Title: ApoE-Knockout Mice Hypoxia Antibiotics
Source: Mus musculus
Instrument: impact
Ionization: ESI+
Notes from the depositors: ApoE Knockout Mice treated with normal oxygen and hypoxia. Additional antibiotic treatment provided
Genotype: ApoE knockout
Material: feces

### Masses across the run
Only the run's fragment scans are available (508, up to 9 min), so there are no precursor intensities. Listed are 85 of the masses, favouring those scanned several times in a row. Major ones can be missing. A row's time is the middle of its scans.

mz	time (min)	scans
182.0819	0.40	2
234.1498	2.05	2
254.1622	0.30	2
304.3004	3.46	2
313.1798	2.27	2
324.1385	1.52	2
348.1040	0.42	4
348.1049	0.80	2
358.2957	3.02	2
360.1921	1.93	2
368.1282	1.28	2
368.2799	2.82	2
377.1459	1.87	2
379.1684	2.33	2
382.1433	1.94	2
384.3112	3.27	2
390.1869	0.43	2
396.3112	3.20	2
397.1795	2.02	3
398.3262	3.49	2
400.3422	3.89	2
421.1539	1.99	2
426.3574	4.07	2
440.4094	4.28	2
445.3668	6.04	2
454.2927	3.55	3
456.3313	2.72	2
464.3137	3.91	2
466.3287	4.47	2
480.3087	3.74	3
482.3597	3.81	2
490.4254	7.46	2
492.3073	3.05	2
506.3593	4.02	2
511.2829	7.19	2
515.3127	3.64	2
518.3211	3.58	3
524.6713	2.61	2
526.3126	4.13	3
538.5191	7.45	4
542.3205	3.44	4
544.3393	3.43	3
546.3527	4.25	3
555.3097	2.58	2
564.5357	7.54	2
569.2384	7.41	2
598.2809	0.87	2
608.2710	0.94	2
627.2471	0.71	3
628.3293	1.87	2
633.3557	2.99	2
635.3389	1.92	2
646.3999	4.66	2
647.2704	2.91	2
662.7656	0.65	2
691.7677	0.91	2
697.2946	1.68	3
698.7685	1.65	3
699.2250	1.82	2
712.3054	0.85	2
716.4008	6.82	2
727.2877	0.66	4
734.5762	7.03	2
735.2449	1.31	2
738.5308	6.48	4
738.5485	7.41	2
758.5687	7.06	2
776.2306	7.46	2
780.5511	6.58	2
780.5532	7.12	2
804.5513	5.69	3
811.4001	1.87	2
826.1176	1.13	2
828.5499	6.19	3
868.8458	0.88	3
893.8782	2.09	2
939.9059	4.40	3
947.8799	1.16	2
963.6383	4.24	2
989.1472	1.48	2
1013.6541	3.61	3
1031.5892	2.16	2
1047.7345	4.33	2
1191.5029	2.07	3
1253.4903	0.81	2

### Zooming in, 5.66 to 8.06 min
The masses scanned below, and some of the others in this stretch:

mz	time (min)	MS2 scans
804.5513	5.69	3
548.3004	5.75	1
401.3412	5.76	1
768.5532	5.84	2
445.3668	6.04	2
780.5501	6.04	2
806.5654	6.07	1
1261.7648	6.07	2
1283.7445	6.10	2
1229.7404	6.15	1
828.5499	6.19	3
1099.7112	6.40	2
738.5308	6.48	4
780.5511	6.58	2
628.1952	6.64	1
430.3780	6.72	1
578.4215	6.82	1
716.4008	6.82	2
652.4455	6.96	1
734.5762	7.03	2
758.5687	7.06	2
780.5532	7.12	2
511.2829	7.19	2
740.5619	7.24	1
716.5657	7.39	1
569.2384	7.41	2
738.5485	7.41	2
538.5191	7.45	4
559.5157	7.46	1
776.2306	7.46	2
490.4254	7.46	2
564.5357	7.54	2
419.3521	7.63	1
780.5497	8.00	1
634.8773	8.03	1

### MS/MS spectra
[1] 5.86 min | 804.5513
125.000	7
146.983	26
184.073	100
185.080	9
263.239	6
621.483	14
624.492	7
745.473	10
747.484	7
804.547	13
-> Probably PC 38:7, C46H78NO8P, as [M+H]+. Estimated probability 0.90.
Annotated peaks: 125.000: C2H6O4P+; 184.073: C5H15NO4P+; 185.080: C9H13O4+; 804.547: C46H79NO8P+ precursor

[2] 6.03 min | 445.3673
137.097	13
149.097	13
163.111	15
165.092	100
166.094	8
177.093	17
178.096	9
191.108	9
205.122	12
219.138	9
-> C29H49O3+; most likely C29H48O3 as [M+H]+. No structure assigned. Estimated probability 0.74. Likely class: Prenol lipids.
Annotated peaks: 137.097: C9H13O+; 149.097: C10H13O+; 163.111: C11H15O+; 165.092: C10H13O2+; 191.108: C12H15O2+; 205.122: C13H17O2+; 219.138: C14H19O2+

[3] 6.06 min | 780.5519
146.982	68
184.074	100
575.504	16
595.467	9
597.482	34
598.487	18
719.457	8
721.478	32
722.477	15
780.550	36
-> Best ion formula, uncertain: C42H80NNaO8P+. Estimated probability 0.62. Likely class: Glycerophospholipids.
Annotated peaks: 146.982: C2H5NaO4P+; 721.478: C39H71NaO8P+ loss of C3H9N; 722.477: C38H70NNaO8P+ loss of C4H10; 780.550: C42H80NNaO8P+ precursor

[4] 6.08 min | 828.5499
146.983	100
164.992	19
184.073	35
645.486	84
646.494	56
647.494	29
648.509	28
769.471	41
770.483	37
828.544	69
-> No formula scored well. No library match.

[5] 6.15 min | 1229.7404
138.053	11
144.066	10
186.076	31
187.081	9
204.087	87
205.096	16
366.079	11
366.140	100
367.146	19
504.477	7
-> Best ion formula, uncertain: C59H109N2O24+. Estimated probability 0.59.
Annotated peaks: 144.066: C6H10NO3+; 186.076: C8H12NO4+; 204.087: C8H14NO5+; 205.096: C11H13N2O2+; 366.140: C14H24NO10+; 504.477: C33H62NO2+

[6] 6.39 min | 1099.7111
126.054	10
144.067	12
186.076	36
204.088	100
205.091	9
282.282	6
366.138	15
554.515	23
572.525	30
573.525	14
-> C54H103N2O20+; most likely C54H102N2O20 as [M+H]+. No structure assigned. Estimated probability 0.70.
Annotated peaks: 126.054: C6H8NO2+; 144.067: C9H8N2+•; 186.076: C8H12NO4+; 204.088: C8H14NO5+; 366.138: C14H24NO10+

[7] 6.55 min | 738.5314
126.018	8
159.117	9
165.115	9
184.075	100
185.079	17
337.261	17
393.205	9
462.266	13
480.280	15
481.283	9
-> Best ion formula, uncertain: C38H77NO10P+. A better scan would help confirm this. Estimated probability 0.78.
Annotated peaks: 126.018: C5H4NO3+; 159.117: C12H15+; 184.075: C12H10NO+

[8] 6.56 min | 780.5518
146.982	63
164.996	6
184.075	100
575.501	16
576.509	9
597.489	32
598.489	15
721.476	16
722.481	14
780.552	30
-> Best ion formula, uncertain: C42H80NNaO8P+. Estimated probability 0.62. Likely class: Glycerophospholipids.
Annotated peaks: 146.982: C2H5NaO4P+; 721.476: C39H71NaO8P+ loss of C3H9N; 780.552: C42H80NNaO8P+ precursor

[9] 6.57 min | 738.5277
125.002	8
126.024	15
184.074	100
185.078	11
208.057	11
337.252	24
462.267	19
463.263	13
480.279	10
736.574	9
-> Best ion formula, uncertain: C38H77NO10P+. Estimated probability 0.80.
Annotated peaks: 184.074: C5H15NO4P+

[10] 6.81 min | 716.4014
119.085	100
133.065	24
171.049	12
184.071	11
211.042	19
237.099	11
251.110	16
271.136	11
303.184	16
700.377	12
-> No formula scored well. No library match.

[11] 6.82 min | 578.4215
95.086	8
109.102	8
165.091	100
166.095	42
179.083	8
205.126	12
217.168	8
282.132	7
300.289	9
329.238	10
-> By mass alone: 109.102 C8H13+, 95.086 C7H11+. No formula scored well. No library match.

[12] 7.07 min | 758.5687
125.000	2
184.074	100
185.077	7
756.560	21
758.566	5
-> [M+H]+ of PC 34:2, C42H80NO8P (rule-based lipid annotation). Sum composition; the individual chains are not resolved.
Annotated peaks: 184.074: C5H15NO4P+

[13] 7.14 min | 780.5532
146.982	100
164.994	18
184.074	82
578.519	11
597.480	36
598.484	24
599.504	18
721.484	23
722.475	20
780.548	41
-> Elutes with scan 12, and the two masses fit one molecule, C42H80NO8P, as [M+H]+ there and [M+Na]+ here. Probably PC 34:2, C42H80NO8P, as [M+Na]+. This ion alone may not settle the call. Estimated probability 0.76.
Annotated peaks: 146.982: C2H5NaO4P+; 721.484: C39H71NaO8P+ loss of C3H9N; 722.475: C38H70NNaO8P+ loss of C4H10; 780.548: C42H80NNaO8P+ precursor

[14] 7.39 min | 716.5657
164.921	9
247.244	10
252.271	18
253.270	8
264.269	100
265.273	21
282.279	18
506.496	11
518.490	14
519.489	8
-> A weak lead: HexCer 34:1;O3, C40H77NO9, [M+H]+. Estimated probability 0.69.
Annotated peaks: 264.269: C18H34N+; 282.279: C18H36NO+; 506.496: C33H64NO2+; 518.490: C34H64NO2+

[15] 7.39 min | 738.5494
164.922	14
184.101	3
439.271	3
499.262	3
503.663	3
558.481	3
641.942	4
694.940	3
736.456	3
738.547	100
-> Appears at about the same time as scan 14, and together they fit one molecule, C40H77NO9, as [M+H]+ there and [M+Na]+ here. So this ion is probably C40H77NNaO9+.

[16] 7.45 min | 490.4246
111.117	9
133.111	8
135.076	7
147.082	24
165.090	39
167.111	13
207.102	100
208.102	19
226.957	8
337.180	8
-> [M+NH4]+ of C31H52O3: alpha-TOCHOPHERYL ACETATE, CC(=O)Oc1c(C)c(C)c2c(c1C)CCC(C)(CCCC(C)CCCC(C)CCCC(C)C)O2, or an isomer much like it. Estimated probability 0.93. Likely class: Prenol lipids. A better scan would help confirm this.
Candidates for C31H52O3 [M+NH4]+, with the chance of each: 25% alpha-TOCHOPHERYL ACETATE, CC(=O)Oc1c(C)c(C)c2c(c1C)CCC(C)(CCCC(C)CCCC(C)CCCC(C)C)O2; 10% CC(=O)Oc1c(C)c(C)c2c(c1C)CCC(C)(CCCCC(C)CCCC(C)CCC(C)C)O2; 10% CCCCCCCCCCCCCCCCC1(C)CCc2c(C)c(OC(C)=O)c(C)c(C)c2O1; 6% CCC(CCCC(C)CCCC(C)C)CCC1(C)CCc2c(C)c(OC(C)=O)c(C)c(C)c2O1; 5% CCC(C)CCCC(C)CCCC(C)CCC1(C)CCc2c(C)c(OC(C)=O)c(C)c(C)c2O1; 44% none of these
Annotated peaks: 111.117: C8H15+; 165.090: C10H13O2+; 207.102: C12H15O3+

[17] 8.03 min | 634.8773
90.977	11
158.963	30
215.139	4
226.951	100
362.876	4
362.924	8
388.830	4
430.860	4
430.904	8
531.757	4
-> Likely salt cluster ion. Estimated probability 0.80.

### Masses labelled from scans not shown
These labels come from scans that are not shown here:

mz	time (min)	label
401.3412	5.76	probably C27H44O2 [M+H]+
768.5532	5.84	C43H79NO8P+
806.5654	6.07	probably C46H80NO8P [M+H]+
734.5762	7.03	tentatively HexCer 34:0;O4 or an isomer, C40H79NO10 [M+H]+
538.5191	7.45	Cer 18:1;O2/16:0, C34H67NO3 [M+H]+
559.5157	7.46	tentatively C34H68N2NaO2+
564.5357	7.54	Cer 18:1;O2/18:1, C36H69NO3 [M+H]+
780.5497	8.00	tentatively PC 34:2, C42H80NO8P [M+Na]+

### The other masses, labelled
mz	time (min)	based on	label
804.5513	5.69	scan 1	likely PC 38:7, C46H78NO8P [M+H]+
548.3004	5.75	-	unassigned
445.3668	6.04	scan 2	probably C29H48O3 [M+H]+
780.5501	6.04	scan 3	tentatively C42H80NNaO8P+
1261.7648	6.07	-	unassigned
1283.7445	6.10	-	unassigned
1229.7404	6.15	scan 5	tentatively C59H109N2O24+
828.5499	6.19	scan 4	unassigned
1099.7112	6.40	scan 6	probably C54H102N2O20 [M+H]+
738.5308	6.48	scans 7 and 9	tentatively C38H77NO10P+
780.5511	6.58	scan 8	tentatively C42H80NNaO8P+
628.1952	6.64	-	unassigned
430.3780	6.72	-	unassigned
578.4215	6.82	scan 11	unassigned
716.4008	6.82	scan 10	unassigned
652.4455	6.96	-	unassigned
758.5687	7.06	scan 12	PC 34:2, C42H80NO8P [M+H]+
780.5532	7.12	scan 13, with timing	probably [M+Na]+ of the molecule that gives 758.5687 (PC 34:2)
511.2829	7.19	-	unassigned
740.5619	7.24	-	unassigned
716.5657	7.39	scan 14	tentatively HexCer 34:1;O3, C40H77NO9 [M+H]+
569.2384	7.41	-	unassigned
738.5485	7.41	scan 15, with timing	probably [M+Na]+ of the molecule that gives 716.5657 (tentatively HexCer 34:1;O3)
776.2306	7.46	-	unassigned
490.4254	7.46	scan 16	likely alpha-TOCHOPHERYL ACETATE or an isomer, C31H52O3 [M+NH4]+
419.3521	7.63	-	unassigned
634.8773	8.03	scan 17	probably a salt cluster ion

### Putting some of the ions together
- At 7.06 min, 2 masses probably come from one molecule, PC 34:2 (C42H80NO8P): 758.5687 [M+H]+ and 780.5532 [M+Na]+.
- At 7.39 min, 2 masses probably come from one molecule, tentatively HexCer 34:1;O3 (C40H77NO9): 716.5657 [M+H]+ and 738.5485 [M+Na]+.